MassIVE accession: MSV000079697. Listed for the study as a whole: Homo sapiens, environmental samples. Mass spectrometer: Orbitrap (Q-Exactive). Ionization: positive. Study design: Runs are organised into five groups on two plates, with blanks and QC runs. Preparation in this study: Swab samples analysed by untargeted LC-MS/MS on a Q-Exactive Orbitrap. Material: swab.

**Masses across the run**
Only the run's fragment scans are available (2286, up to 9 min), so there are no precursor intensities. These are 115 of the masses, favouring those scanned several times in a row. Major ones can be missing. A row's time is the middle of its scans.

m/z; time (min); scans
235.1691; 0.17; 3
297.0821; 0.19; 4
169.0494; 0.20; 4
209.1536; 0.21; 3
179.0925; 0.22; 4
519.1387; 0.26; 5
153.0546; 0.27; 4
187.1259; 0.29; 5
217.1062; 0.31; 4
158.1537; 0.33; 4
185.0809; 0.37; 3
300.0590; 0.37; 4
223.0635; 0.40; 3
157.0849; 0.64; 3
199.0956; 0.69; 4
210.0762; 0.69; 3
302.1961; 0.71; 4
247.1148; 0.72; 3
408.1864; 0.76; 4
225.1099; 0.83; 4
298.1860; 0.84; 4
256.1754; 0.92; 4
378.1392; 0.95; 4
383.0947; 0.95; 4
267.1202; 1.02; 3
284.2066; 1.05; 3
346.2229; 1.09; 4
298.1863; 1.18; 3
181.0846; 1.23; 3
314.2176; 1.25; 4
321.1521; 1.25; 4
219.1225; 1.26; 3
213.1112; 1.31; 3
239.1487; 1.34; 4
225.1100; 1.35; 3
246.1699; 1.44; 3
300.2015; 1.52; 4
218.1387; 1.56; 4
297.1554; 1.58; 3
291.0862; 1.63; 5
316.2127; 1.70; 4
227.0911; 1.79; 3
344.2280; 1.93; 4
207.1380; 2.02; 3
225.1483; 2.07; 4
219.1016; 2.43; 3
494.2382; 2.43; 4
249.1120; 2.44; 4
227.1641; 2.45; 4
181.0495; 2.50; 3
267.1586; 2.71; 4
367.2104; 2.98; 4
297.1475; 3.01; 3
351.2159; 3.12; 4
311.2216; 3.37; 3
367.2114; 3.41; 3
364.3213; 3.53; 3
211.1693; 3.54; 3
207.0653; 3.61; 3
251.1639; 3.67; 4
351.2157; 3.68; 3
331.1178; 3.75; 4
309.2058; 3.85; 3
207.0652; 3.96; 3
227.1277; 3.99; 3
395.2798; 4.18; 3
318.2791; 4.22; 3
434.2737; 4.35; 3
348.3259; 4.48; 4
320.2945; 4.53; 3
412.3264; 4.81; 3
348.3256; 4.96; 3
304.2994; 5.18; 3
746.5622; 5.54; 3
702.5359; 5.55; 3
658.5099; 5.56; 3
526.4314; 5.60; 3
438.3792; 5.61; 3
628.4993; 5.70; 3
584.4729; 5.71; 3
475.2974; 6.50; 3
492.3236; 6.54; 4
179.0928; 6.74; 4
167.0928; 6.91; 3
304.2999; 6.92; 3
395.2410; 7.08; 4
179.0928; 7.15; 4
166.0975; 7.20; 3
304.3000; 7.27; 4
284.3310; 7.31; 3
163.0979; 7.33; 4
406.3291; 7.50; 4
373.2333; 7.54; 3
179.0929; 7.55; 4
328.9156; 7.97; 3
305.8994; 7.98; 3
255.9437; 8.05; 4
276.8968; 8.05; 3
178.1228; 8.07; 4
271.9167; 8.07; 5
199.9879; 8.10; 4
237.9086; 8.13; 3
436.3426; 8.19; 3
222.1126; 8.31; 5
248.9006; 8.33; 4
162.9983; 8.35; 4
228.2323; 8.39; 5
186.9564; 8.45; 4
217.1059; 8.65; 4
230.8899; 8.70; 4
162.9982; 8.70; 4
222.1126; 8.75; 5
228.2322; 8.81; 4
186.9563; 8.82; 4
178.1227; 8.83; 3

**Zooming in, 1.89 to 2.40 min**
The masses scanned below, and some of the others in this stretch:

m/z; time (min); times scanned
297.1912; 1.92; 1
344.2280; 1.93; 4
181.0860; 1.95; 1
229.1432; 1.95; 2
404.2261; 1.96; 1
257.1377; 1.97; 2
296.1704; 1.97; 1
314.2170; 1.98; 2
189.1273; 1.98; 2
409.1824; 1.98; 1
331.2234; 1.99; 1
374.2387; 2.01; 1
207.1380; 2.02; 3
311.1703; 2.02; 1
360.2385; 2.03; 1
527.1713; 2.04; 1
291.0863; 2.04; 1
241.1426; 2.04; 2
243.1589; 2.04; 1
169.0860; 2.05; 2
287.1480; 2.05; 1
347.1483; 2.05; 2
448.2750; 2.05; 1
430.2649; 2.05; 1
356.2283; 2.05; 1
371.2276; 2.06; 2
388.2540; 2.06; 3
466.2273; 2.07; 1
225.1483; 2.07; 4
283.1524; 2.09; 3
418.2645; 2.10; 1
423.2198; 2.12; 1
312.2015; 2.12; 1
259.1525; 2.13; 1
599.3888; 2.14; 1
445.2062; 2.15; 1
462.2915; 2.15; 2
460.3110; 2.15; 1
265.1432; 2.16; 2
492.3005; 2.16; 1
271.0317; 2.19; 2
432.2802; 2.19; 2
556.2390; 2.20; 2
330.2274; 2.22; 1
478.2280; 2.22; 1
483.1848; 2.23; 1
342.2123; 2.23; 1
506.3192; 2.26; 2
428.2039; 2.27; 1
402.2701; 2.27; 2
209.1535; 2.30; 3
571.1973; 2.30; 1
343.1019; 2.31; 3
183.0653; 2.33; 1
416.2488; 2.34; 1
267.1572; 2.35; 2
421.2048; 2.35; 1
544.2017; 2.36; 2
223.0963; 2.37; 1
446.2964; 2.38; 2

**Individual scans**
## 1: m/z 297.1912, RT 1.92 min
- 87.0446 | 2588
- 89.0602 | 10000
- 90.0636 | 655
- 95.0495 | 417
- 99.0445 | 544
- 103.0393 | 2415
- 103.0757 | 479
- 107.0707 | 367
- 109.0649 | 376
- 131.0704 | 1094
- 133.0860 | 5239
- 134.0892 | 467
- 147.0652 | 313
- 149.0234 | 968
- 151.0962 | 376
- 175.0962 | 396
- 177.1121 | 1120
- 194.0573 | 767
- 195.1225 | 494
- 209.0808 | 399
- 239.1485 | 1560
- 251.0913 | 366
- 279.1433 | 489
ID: Likely formula C13H28O7 ([M+H]+, ion C13H29O7+). Confidence 0.92.
Candidates for C13H28O7 [M+H]+, with the chance of each:
  hexaethylene glycol monomethyl ether, COCCOCCOCCOCCOCCOCCO (0.19)
  CC(CO)OCCOCCOCCOCCOCCO (in silico) (0.11)
  OCCCOCCOCCOCCOCCOCCO (0.10)
  CC(O)COCCOCCOCCOCCOCCO (0.09)
  not listed (0.51)
Peaks:
  m/z 87.0446 C4H7O2+
  m/z 89.0602 C4H9O2+
  m/z 95.0495 C6H7O+
  m/z 99.0445 C5H7O2+
  m/z 103.0393 C4H7O3+
  m/z 103.0757 C5H11O2+
  m/z 131.0704 C6H11O3+
  m/z 177.1121 C8H17O4+
  m/z 195.1225 C8H19O5+
  m/z 239.1485 C10H23O6+ (loss of C3H6O)

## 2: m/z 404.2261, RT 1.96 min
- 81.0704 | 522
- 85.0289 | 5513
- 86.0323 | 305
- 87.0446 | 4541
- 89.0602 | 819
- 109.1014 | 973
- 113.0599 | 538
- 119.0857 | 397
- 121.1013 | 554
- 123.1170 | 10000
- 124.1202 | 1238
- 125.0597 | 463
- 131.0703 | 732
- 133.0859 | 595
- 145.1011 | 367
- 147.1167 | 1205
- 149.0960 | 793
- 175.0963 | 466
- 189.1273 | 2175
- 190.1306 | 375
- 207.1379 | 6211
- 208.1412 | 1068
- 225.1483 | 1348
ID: Likely formula C19H30O8 ([M+NH4]+, ion C19H34NO8+). Confidence 0.95. Likely class: Prenol lipids.
Candidates for C19H30O8 [M+NH4]+, with the chance of each:
  CC(=O)C=C(O)C1=C(C)CC(OC2OC(CO)C(O)C(O)C2O)CC1(C)C (0.23)
  CC(=O)C=CC12OC1(C)CC(OC1OC(CO)C(O)C(O)C1O)CC2(C)C (0.08)
  Sonchuionoside C, CC(=O)C=CC1=C(C)C(O)C(OC2OC(CO)C(O)C(O)C2O)CC1(C)C (0.06)
  Citroside A, CC(=O)C=C=C1C(C)(C)CC(O)CC1(C)OC1OC(CO)C(O)C(O)C1O (0.04)
  not listed (0.59)
Peaks:
  m/z 81.0704 C6H9+
  m/z 85.0289 C4H5O2+
  m/z 87.0446 C4H7O2+
  m/z 89.0602 C4H9O2+
  m/z 109.1014 C8H13+
  m/z 113.0599 C6H9O2+
  m/z 121.1013 C9H13+
  m/z 123.1170 C9H15+
  m/z 125.0597 C7H9O2+
  m/z 131.0703 C6H11O3+
  m/z 147.1167 C11H15+
  m/z 149.0960 C10H13O+
  m/z 175.0963 C8H15O4+
  m/z 189.1273 C13H17O+
  m/z 207.1379 C13H19O2+
  m/z 225.1483 C13H21O3+

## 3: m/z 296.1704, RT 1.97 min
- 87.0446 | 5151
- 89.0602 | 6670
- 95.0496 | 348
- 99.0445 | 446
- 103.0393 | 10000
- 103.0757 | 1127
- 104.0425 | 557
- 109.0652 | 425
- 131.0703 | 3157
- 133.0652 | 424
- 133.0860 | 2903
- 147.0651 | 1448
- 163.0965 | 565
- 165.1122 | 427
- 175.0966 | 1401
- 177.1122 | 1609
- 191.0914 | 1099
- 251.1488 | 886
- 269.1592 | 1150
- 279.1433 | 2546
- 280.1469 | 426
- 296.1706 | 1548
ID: Likely formula C12H22O7 ([M+NH4]+, ion C12H26NO7+). Confidence 0.95.
Candidates for C12H22O7 [M+NH4]+, with the chance of each:
  1,4,7,10,13,16-hexaoxacyclooctadecan-2-one, O=C1COCCOCCOCCOCCOCCO1 (0.49)
  not listed (0.51)
Peaks:
  m/z 87.0446 C4H7O2+
  m/z 89.0602 C4H9O2+
  m/z 99.0445 C5H7O2+
  m/z 103.0393 C4H7O3+
  m/z 103.0757 C5H11O2+
  m/z 109.0652 C7H9O+
  m/z 131.0703 C6H11O3+
  m/z 133.0652 C9H9O+
  m/z 147.0651 C6H11O4+
  m/z 163.0965 C7H15O4+
  m/z 165.1122 C7H17O4+
  m/z 175.0966 C8H15O4+
  m/z 177.1122 C8H17O4+
  m/z 191.0914 C8H15O5+
  m/z 251.1488 C11H23O6+ (loss of CH3NO)
  m/z 269.1592 C11H25O7+ (loss of HCN)
  m/z 279.1433 C12H23O7+ (loss of NH3)
  m/z 296.1706 C12H26NO7+ precursor

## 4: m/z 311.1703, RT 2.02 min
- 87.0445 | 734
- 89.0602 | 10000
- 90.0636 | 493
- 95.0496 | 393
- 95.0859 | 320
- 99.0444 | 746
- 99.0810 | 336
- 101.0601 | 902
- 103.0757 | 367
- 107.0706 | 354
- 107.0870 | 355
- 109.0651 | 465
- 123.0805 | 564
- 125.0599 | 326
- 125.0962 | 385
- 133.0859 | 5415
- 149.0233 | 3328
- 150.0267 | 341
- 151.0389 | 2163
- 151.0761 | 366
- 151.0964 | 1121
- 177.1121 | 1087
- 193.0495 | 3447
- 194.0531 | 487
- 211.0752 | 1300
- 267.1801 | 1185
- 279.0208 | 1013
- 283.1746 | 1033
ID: [M+H]+ of C13H26O8; best candidate, uncertain: O=COCCOCCOCCOCCOCCOCCO. This scan alone may not settle the call. Confidence 0.64.
Candidates for C13H26O8 [M+H]+, with the chance of each:
  O=COCCOCCOCCOCCOCCOCCO (0.64)
  not listed (0.36)
Peaks:
  m/z 87.0445 C4H7O2+
  m/z 89.0602 C4H9O2+
  m/z 99.0444 C5H7O2+
  m/z 101.0601 C5H9O2+
  m/z 109.0651 C7H9O+
  m/z 123.0805 C8H11O+
  m/z 149.0233 C8H5O3+
  m/z 151.0389 C8H7O3+
  m/z 151.0964 C6H15O4+
  m/z 177.1121 C8H17O4+
  m/z 267.1801 C12H27O6+ (loss of CO2)
  m/z 283.1746 C12H27O7+ (loss of CO)

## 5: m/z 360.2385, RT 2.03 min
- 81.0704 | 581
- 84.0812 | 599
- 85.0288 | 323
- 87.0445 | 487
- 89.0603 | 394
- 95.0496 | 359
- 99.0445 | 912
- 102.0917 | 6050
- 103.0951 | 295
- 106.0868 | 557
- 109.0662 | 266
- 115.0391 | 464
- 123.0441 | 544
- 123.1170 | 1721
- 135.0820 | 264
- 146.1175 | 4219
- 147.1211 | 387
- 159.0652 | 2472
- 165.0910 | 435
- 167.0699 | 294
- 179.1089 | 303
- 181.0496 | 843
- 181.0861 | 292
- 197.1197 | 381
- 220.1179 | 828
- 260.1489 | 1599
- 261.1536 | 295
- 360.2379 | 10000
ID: Likely formula C18H33NO6 ([M+H]+, ion C18H34NO6+). This scan alone may not settle the call. Confidence 0.90.
Candidates for C18H33NO6 [M+H]+, with the chance of each:
  COC(=O)CCC(=O)OCCOCCN1C(C)(C)CC(O)CC1(C)C (in silico) (0.10)
  COC(=O)CCC(=O)OC1CC(C)(C)N(OCC(C)(C)O)C(C)(C)C1 (0.06)
  not listed (0.84)
Peaks:
  m/z 81.0704 C6H9+
  m/z 84.0812 C5H10N+
  m/z 85.0288 C4H5O2+
  m/z 87.0445 C4H7O2+
  m/z 89.0603 C4H9O2+
  m/z 95.0496 C6H7O+
  m/z 99.0445 C5H7O2+
  m/z 102.0917 C5H12NO+
  m/z 106.0868 C4H12NO2+
  m/z 115.0391 C5H7O3+
  m/z 123.0441 C7H7O2+
  m/z 123.1170 C9H15+
  m/z 146.1175 C7H16NO2+
  m/z 159.0652 C7H11O4+
  m/z 165.0910 C10H13O2+
  m/z 167.0699 C9H11O3+
  m/z 181.0496 C9H9O4+
  m/z 181.0861 C10H13O3+
  m/z 220.1179 C9H18NO5+
  m/z 260.1489 C12H22NO5+
  m/z 360.2379 C18H34NO6+ precursor

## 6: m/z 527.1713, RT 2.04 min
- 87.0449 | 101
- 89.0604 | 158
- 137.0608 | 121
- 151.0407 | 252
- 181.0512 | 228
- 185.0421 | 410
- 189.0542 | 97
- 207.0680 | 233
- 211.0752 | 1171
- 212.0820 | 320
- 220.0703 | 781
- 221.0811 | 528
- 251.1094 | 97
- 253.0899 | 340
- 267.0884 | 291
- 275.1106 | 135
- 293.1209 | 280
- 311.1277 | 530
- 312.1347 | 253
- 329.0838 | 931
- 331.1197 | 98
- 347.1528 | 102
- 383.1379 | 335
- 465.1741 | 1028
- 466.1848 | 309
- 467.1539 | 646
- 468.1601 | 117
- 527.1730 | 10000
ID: Likely formula C22H32O13 ([M+Na]+, ion C22H32NaO13+). Confidence 0.80.
Peaks:
  m/z 87.0449 C4H7O2+
  m/z 89.0604 C4H9O2+
  m/z 137.0608 C8H9O2+
  m/z 185.0421 C6H10NaO5+
  m/z 189.0542 C11H9O3+
  m/z 211.0752 C14H11O2+
  m/z 212.0820 C12H13NaO2+•
  m/z 220.0703 C10H13NaO4+•
  m/z 221.0811 C12H13O4+
  m/z 275.1106 C10H20NaO7+
  m/z 293.1209 C10H22NaO8+
  m/z 311.1277 C19H19O4+
  m/z 329.0838 C12H18NaO9+
  m/z 465.1741 C21H30NaO10+ (loss of CH2O3)
  m/z 467.1539 C20H28NaO11+ (loss of C2H4O2)
  m/z 527.1730 C22H32NaO13+ precursor

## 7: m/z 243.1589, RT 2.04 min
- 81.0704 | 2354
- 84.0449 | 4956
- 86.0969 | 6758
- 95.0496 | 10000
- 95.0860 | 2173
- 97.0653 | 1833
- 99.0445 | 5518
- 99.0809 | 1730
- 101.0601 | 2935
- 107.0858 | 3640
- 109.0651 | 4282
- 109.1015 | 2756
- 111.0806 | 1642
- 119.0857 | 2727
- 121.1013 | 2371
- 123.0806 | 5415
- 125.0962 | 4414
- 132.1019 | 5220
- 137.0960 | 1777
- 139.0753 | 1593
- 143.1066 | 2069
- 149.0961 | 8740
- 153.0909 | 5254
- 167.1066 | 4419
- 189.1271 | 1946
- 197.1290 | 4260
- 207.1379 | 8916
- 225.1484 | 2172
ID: Losses from the precursor: H2O to 225.1484, 2 H2O to 207.1379, 3 H2O to 189.1271. By mass alone: 143.1066 C8H15O2+, 137.0960 C9H13O+, 125.0962 C8H13O+, 123.0806 C8H11O+, 121.1013 C9H13+, 111.0806 C7H11O+, 109.1015 C8H13+, 109.0651 C7H9O+, 107.0858 C8H11+, 101.0601 C5H9O2+, 99.0809 C6H11O+, 99.0445 C5H7O2+, 97.0653 C6H9O+, 95.0860 C7H11+, 95.0496 C6H7O+, 86.0969 C5H12N+, 81.0704 C6H9+.

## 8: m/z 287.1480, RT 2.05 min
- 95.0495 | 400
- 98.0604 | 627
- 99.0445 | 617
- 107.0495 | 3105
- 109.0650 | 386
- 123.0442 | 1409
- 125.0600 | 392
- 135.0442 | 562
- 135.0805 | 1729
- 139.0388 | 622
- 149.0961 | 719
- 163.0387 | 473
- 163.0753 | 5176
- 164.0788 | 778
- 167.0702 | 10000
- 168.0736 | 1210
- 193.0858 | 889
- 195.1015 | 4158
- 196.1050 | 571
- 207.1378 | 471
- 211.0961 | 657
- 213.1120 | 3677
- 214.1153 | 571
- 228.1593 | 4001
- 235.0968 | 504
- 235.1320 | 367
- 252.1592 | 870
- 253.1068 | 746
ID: Likely formula C14H22O6 ([M+H]+, ion C14H23O6+). Confidence 0.86.
Candidates for C14H22O6 [M+H]+, with the chance of each:
  COc1cc(CCCO)cc(OC)c1OC(CO)CO (0.14)
  not listed (0.86)
Peaks:
  m/z 95.0495 C6H7O+
  m/z 99.0445 C5H7O2+
  m/z 107.0495 C7H7O+
  m/z 123.0442 C7H7O2+
  m/z 135.0442 C8H7O2+
  m/z 135.0805 C9H11O+
  m/z 139.0388 C7H7O3+
  m/z 149.0961 C10H13O+
  m/z 167.0702 C9H11O3+
  m/z 193.0858 C11H13O3+
  m/z 195.1015 C11H15O3+ (loss of C3H8O3)
  m/z 207.1378 C13H19O2+ (loss of CH4O4)
  m/z 211.0961 C11H15O4+ (loss of C3H8O2)
  m/z 213.1120 C11H17O4+ (loss of C3H6O2)
  m/z 235.0968 C13H15O4+
  m/z 253.1068 C13H17O5+

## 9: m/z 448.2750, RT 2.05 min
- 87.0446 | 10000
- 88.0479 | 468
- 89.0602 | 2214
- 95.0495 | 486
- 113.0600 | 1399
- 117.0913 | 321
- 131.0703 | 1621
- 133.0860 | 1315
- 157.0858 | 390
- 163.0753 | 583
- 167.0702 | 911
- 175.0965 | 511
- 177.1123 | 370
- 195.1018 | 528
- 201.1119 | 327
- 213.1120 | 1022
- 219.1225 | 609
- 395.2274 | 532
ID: Tentative composition C18H42NO11+. Confidence 0.66.
Peaks:
  m/z 87.0446 C4H7O2+
  m/z 89.0602 C4H9O2+
  m/z 95.0495 C6H7O+
  m/z 113.0600 C6H9O2+
  m/z 131.0703 C6H11O3+
  m/z 163.0753 C10H11O2+
  m/z 167.0702 C9H11O3+
  m/z 175.0965 C8H15O4+
  m/z 195.1018 C11H15O3+
  m/z 213.1120 C11H17O4+
  m/z 219.1225 C10H19O5+
  m/z 395.2274 C18H35O9+ (loss of 2 H2O + NH3)

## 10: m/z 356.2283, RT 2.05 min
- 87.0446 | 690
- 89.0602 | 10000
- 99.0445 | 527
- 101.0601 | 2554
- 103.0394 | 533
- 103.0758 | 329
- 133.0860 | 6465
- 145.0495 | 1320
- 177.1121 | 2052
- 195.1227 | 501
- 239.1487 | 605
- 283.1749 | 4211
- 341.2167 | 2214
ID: Likely formula C15H30O8 ([M+NH4]+, ion C15H34NO8+). Confidence 0.82.
Peaks:
  m/z 87.0446 C4H7O2+
  m/z 89.0602 C4H9O2+
  m/z 99.0445 C5H7O2+
  m/z 101.0601 C5H9O2+
  m/z 103.0394 C4H7O3+
  m/z 145.0495 C6H9O4+
  m/z 177.1121 C8H17O4+
  m/z 195.1227 C8H19O5+
  m/z 239.1487 C10H23O6+
  m/z 283.1749 C12H27O7+ (loss of C3H7NO)

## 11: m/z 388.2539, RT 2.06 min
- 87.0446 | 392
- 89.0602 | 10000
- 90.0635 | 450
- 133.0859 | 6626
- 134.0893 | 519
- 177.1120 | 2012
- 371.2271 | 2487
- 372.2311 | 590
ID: Best structure, with high confidence: Octaethylene glycol, OCCOCCOCCOCCOCCOCCOCCOCCO (C16H34O9, [M+NH4]+). Confidence 0.90.
Candidates for C16H34O9 [M+NH4]+, with the chance of each:
  Octaethylene glycol, OCCOCCOCCOCCOCCOCCOCCOCCO (0.90)
  not listed (0.10)
Peaks:
  m/z 89.0602 C4H9O2+ (piece *CCOCCO)
  m/z 177.1120 C8H17O4+ (piece *CCOCCOCCOCCO)
  m/z 371.2271 C16H35O9+ (loss of NH3)

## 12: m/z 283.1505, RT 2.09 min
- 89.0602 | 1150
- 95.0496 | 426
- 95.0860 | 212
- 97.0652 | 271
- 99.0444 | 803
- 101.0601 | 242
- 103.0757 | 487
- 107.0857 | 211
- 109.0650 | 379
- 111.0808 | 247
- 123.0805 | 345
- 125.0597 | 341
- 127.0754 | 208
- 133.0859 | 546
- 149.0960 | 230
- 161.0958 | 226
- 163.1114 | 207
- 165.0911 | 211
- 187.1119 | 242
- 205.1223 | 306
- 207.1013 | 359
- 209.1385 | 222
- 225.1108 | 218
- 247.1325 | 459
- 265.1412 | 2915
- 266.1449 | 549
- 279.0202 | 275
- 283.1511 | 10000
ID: Tentative composition C13H24NaO5+. This scan alone may not settle the call. Confidence 0.77.
Peaks:
  m/z 89.0602 C4H9O2+
  m/z 95.0496 C6H7O+
  m/z 95.0860 C7H11+
  m/z 97.0652 C6H9O+
  m/z 99.0444 C5H7O2+
  m/z 101.0601 C5H9O2+
  m/z 103.0757 C5H11O2+
  m/z 107.0857 C8H11+
  m/z 109.0650 C7H9O+
  m/z 111.0808 C7H11O+
  m/z 123.0805 C8H11O+
  m/z 125.0597 C7H9O2+
  m/z 127.0754 C7H11O2+
  m/z 149.0960 C10H13O+
  m/z 161.0958 C11H13O+
  m/z 163.1114 C11H15O+
  m/z 165.0911 C10H13O2+
  m/z 187.1119 C13H15O+
  m/z 205.1223 C13H17O2+
  m/z 209.1385 C9H21O5+ (loss of C4H3Na)
  m/z 225.1108 C10H18NaO4+ (loss of C3H6O)
  m/z 265.1412 C13H22NaO4+ (loss of H2O)
  m/z 283.1511 C13H24NaO5+ precursor

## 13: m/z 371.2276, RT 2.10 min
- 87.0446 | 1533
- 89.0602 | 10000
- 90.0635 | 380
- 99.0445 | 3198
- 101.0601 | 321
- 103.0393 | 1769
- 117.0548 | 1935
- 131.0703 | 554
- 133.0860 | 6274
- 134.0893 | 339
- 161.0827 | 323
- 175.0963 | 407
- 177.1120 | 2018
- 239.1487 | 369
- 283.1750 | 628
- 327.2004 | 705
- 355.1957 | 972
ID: Elutes with scan 11, and together they fit one molecule, C16H34O9, as [M+NH4]+ there and [M+H]+ here. Likely Octaethylene glycol, OCCOCCOCCOCCOCCOCCOCCOCCO (C16H34O9, [M+H]+). Confidence 0.86.
Candidates for C16H34O9 [M+H]+, with the chance of each:
  Octaethylene glycol, OCCOCCOCCOCCOCCOCCOCCOCCO (0.86)
  not listed (0.14)
Peaks:
  m/z 87.0446 C4H7O2+
  m/z 89.0602 C4H9O2+ (piece *CCOCCO)
  m/z 99.0445 C5H7O2+
  m/z 103.0393 C4H7O3+
  m/z 117.0548 C5H9O3+
  m/z 131.0703 C6H11O3+
  m/z 175.0963 C8H15O4+
  m/z 177.1120 C8H17O4+ (piece *CCOCCOCCOCCO)
  m/z 283.1750 C12H27O7+ (piece *OCCOCCOCCOCCOCCOCCO)
  m/z 327.2004 C14H31O8+ (loss of C2H4O)
  m/z 355.1957 C15H31O9+ (loss of CH4)

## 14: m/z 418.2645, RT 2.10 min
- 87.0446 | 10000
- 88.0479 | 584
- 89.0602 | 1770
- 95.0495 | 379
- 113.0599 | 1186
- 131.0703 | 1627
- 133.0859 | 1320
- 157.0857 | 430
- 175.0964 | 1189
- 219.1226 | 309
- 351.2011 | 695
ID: Tentatively COC(O)COCCOCCOCCOCCOCCOCCOCCO or a related isomer (C17H36O10, [M+NH4]+). Confidence 0.51.
Candidates for C17H36O10 [M+NH4]+, with the chance of each:
  COC(O)COCCOCCOCCOCCOCCOCCOCCO (0.17)
  not listed (0.83)
Peaks:
  m/z 87.0446 C4H7O2+
  m/z 89.0602 C4H9O2+
  m/z 113.0599 C6H9O2+
  m/z 131.0703 C6H11O3+
  m/z 157.0857 C8H13O3+
  m/z 175.0964 C8H15O4+
  m/z 351.2011 C16H31O8+

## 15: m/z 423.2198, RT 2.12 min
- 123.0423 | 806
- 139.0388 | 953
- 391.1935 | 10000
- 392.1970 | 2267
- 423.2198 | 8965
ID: Comes out with scan 14, and together they fit one molecule, C17H36O10, as [M+NH4]+ there and [M+Na]+ here. The ion is then C17H36NaO10+.
Peaks:
  m/z 139.0388 C7H7O3+
  m/z 391.1935 C16H32NaO9+ (loss of CH4O)
  m/z 423.2198 C17H36NaO10+ precursor

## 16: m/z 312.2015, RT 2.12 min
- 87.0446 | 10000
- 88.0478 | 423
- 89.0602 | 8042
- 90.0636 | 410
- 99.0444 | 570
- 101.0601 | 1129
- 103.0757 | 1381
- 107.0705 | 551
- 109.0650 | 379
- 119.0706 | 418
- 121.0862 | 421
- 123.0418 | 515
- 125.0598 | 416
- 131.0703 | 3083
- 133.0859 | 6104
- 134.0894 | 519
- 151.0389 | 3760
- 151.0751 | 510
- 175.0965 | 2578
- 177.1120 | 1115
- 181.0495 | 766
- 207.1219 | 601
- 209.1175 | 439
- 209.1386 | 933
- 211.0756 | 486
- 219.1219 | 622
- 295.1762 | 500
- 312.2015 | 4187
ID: Likely formula C13H26O7 ([M+NH4]+, ion C13H30NO7+). Confidence 0.77.
Candidates for C13H26O7 [M+NH4]+, with the chance of each:
  COCCOCCOCCOCCOCCC(=O)OC (0.29)
  OCCOCCOCCOCCOCCOCC1CO1 (0.04)
  COCCOCCOCCOCCOCCOCC=O (0.04)
  not listed (0.63)
Peaks:
  m/z 87.0446 C4H7O2+
  m/z 89.0602 C4H9O2+
  m/z 99.0444 C5H7O2+
  m/z 101.0601 C5H9O2+
  m/z 103.0757 C5H11O2+
  m/z 107.0705 C4H11O3+
  m/z 119.0706 C5H11O3+
  m/z 121.0862 C5H13O3+
  m/z 125.0598 C7H9O2+
  m/z 131.0703 C6H11O3+
  m/z 151.0389 C8H7O3+
  m/z 151.0751 C9H11O2+
  m/z 177.1120 C8H17O4+
  m/z 209.1175 C12H17O3+
  m/z 209.1386 C9H21O5+
  m/z 295.1762 C13H27O7+ (loss of NH3)
  m/z 312.2015 C13H30NO7+ precursor

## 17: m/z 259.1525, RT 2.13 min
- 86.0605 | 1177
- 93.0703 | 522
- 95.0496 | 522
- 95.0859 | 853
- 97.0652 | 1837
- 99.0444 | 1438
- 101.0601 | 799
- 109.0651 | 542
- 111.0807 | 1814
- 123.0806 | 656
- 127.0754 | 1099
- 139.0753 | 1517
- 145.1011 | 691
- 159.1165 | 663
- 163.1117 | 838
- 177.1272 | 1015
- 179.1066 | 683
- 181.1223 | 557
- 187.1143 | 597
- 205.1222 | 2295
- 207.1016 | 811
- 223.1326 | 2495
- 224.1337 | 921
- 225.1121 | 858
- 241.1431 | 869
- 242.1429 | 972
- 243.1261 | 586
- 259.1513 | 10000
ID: Losses from the precursor: H2O to 241.1431, 2 H2O to 223.1326, 3 H2O to 205.1222. By mass alone: 159.1165 C12H15+, 145.1011 C11H13+, 127.0754 C7H11O2+, 123.0806 C8H11O+, 111.0807 C7H11O+, 109.0651 C7H9O+, 101.0601 C5H9O2+, 99.0444 C5H7O2+, 97.0652 C6H9O+, 95.0859 C7H11+, 95.0496 C6H7O+, 93.0703 C7H9+, 86.0605 C4H8NO+.

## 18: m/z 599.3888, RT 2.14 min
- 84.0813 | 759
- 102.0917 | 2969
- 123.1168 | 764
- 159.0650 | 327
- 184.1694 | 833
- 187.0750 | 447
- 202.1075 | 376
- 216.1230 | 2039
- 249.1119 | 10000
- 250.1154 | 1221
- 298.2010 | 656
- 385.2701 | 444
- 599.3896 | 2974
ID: By mass alone: 123.1168 C9H15+, 102.0917 C5H12NO+, 84.0813 C5H10N+. Ranked ion formulas (unconfirmed): C31H55N2O9+ 0.12.

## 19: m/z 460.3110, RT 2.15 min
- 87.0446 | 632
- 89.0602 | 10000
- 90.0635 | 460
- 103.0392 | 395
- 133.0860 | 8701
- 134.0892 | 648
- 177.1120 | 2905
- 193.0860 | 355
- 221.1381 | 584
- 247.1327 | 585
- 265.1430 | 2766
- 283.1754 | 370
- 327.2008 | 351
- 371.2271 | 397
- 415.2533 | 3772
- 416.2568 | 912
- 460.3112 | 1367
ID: [M+NH4]+ of C20H42O10; best candidate, uncertain: PEG-10EO, CCOCCOCCOCCOCCOCCOCCOCCOCCOCCO. Confidence 0.54.
Candidates for C20H42O10 [M+NH4]+, with the chance of each:
  PEG-10EO, CCOCCOCCOCCOCCOCCOCCOCCOCCOCCO (0.54)
  not listed (0.46)
Peaks:
  m/z 87.0446 C4H7O2+
  m/z 89.0602 C4H9O2+
  m/z 177.1120 C8H17O4+
  m/z 221.1381 C10H21O5+
  m/z 247.1327 C15H19O3+
  m/z 415.2533 C18H39O10+ (loss of C2H7N)
  m/z 460.3112 C20H46NO10+ precursor

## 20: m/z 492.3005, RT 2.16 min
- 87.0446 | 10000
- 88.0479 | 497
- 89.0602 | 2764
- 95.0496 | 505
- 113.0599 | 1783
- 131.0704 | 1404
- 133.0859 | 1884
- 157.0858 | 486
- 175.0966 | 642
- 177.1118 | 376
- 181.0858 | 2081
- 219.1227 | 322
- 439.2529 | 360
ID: Tentatively OCCOCCOCCOCCOCCOOCCOCCOCCOCCOCCO or a related isomer (C20H42O12, [M+NH4]+). Confidence 0.52.
Candidates for C20H42O12 [M+NH4]+, with the chance of each:
  OCCOCCOCCOCCOCCOOCCOCCOCCOCCOCCO (0.20)
  not listed (0.80)
Peaks:
  m/z 87.0446 C4H7O2+
  m/z 89.0602 C4H9O2+
  m/z 95.0496 C6H7O+
  m/z 113.0599 C6H9O2+
  m/z 131.0704 C6H11O3+
  m/z 157.0858 C8H13O3+
  m/z 175.0966 C8H15O4+
  m/z 181.0858 C10H13O3+

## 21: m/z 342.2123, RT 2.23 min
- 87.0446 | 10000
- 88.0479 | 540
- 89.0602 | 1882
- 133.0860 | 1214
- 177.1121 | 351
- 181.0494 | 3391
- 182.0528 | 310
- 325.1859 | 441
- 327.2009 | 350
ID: Likely formula C14H28O8 ([M+NH4]+, ion C14H32NO8+). Confidence 0.98.
Candidates for C14H28O8 [M+NH4]+, with the chance of each:
  formylmethyl hexaethylene glycol, O=CCOCCOCCOCCOCCOCCOCCO (0.16)
  not listed (0.84)
Peaks:
  m/z 87.0446 C4H7O2+
  m/z 89.0602 C4H9O2+
  m/z 181.0494 C9H9O4+
  m/z 325.1859 C14H29O8+ (loss of NH3)

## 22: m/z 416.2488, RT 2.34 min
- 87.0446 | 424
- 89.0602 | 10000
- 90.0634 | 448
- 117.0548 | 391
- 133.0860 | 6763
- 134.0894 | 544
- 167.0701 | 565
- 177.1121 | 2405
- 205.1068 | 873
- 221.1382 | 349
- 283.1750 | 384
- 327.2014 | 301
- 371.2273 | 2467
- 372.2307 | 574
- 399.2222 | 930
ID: Likely formula C17H34O10 ([M+NH4]+, ion C17H38NO10+). Confidence 0.92.
Candidates for C17H34O10 [M+NH4]+, with the chance of each:
  O=COCCOCCOCCOCCOCCOCCOCCOCCO (in silico) (0.20)
  not listed (0.80)
Peaks:
  m/z 87.0446 C4H7O2+
  m/z 89.0602 C4H9O2+
  m/z 167.0701 C9H11O3+
  m/z 177.1121 C8H17O4+
  m/z 205.1068 C9H17O5+
  m/z 371.2273 C16H35O9+ (loss of CH3NO)
  m/z 399.2222 C17H35O10+ (loss of NH3)

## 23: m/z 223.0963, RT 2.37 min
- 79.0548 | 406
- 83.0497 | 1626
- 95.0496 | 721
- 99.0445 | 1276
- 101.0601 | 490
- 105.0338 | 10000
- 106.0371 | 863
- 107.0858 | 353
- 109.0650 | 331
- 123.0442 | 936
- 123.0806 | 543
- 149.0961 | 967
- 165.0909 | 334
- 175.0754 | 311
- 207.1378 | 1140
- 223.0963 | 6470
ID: Composition C12H15O4+; not identified further. Confidence 1.00.
Peaks:
  m/z 79.0548 C6H7+
  m/z 83.0497 C5H7O+
  m/z 95.0496 C6H7O+
  m/z 99.0445 C5H7O2+
  m/z 101.0601 C5H9O2+
  m/z 105.0338 C7H5O+
  m/z 123.0442 C7H7O2+
  m/z 123.0806 C8H11O+
  m/z 149.0961 C10H13O+ (loss of C2H2O3)
  m/z 223.0963 C12H15O4+ precursor

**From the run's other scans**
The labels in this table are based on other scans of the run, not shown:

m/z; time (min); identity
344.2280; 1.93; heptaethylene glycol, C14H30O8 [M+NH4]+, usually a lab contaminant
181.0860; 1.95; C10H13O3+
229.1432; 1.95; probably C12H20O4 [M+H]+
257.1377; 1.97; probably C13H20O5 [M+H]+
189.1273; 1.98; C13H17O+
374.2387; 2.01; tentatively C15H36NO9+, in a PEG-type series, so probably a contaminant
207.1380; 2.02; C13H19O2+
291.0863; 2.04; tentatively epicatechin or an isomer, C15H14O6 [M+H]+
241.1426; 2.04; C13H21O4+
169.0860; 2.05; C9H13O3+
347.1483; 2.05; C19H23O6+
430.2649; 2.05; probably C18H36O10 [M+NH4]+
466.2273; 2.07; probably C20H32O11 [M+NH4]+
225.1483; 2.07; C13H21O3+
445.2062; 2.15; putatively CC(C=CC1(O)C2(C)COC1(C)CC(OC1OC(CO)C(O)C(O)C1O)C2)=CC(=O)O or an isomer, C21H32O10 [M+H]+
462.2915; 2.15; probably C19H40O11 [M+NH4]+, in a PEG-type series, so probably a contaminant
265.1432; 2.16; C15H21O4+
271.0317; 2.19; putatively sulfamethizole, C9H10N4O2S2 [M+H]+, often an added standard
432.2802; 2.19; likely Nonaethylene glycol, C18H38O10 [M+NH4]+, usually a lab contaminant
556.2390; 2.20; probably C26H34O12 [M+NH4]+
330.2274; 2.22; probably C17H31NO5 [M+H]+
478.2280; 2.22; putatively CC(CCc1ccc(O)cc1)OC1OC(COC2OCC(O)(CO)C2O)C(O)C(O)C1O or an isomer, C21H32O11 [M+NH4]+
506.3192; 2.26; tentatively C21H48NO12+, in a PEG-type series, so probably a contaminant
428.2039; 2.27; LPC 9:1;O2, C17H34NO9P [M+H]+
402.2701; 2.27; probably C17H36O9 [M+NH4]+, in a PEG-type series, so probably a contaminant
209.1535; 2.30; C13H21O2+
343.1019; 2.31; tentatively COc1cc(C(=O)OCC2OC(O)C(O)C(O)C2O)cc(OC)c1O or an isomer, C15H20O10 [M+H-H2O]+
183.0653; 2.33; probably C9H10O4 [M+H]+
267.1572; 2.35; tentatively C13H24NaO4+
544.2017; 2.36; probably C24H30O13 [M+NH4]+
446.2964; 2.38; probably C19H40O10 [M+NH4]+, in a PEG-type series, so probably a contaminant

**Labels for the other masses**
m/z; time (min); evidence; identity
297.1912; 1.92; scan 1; probably C13H28O7 [M+H]+
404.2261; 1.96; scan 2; probably C19H30O8 [M+NH4]+
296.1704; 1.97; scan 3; probably C12H22O7 [M+NH4]+
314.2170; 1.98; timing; probably [M+NH4]+ of the molecule that gives 297.1912 (C13H28O7)
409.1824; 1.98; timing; probably [M+K]+ of the molecule that gives 371.2276 (likely Octaethylene glycol), usually a lab contaminant
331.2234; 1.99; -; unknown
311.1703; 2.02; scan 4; tentatively O=COCCOCCOCCOCCOCCOCCO, C13H26O8 [M+H]+, usually a lab contaminant
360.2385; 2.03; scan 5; probably C18H33NO6 [M+H]+
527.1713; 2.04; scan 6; probably C22H32O13 [M+Na]+
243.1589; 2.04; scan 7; unknown
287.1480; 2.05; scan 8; probably C14H22O6 [M+H]+
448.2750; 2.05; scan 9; tentatively C18H42NO11+
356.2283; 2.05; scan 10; probably C15H30O8 [M+NH4]+
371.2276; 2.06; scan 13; likely Octaethylene glycol, C16H34O9 [M+H]+, usually a lab contaminant
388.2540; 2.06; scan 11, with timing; probably [M+NH4]+ of the molecule that gives 371.2276 (likely Octaethylene glycol), usually a lab contaminant
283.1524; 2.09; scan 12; tentatively C13H24NaO5+
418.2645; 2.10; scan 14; tentatively COC(O)COCCOCCOCCOCCOCCOCCOCCO or an isomer, C17H36O10 [M+NH4]+, usually a lab contaminant
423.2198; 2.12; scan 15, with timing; probably [M+Na]+ of the molecule that gives 418.2645 (tentatively COC(O)COCCOCCOCCOCCOCCOCCOCCO or an isomer), usually a lab contaminant
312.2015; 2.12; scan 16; probably C13H26O7 [M+NH4]+
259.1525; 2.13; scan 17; unknown
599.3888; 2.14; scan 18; unknown
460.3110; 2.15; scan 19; tentatively PEG-10EO, C20H42O10 [M+NH4]+, usually a lab contaminant
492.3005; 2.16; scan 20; tentatively OCCOCCOCCOCCOCCOOCCOCCOCCOCCOCCO or an isomer, C20H42O12 [M+NH4]+, usually a lab contaminant
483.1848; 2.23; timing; probably [M+Na]+ of the molecule that gives 478.2280 (C21H32O11)
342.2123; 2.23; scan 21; probably C14H28O8 [M+NH4]+
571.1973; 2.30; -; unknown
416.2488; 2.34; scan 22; probably C17H34O10 [M+NH4]+, in a PEG-type series, so probably a contaminant
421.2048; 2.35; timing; probably [M+Na]+ of the molecule that gives 416.2488 (C17H34O10), in a PEG-type series, so probably a contaminant
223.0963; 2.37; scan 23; C12H15O4+

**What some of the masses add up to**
- At 1.92 min, 2 masses probably come from one molecule, C13H28O7: 297.1912 [M+H]+ and 314.2170 [M+NH4]+.
- At 2.06 min, 3 masses probably come from one molecule, likely Octaethylene glycol (C16H34O9), usually a lab contaminant: 371.2276 [M+H]+, 388.2540 [M+NH4]+ and 409.1824 [M+K]+.
- At 2.10 min, 2 masses probably come from one molecule, tentatively COC(O)COCCOCCOCCOCCOCCOCCOCCO or an isomer (C17H36O10), usually a lab contaminant: 418.2645 [M+NH4]+ and 423.2198 [M+Na]+.
- At 2.22 min, 2 masses probably come from one molecule, putatively CC(CCc1ccc(O)cc1)OC1OC(COC2OCC(O)(CO)C2O)C(O)C(O)C1O or an isomer (C21H32O11): 478.2280 [M+NH4]+ and 483.1848 [M+Na]+.
- At 2.34 min, 2 masses probably come from one molecule, C17H34O10, in a PEG-type series, so probably a contaminant: 416.2488 [M+NH4]+ and 421.2048 [M+Na]+.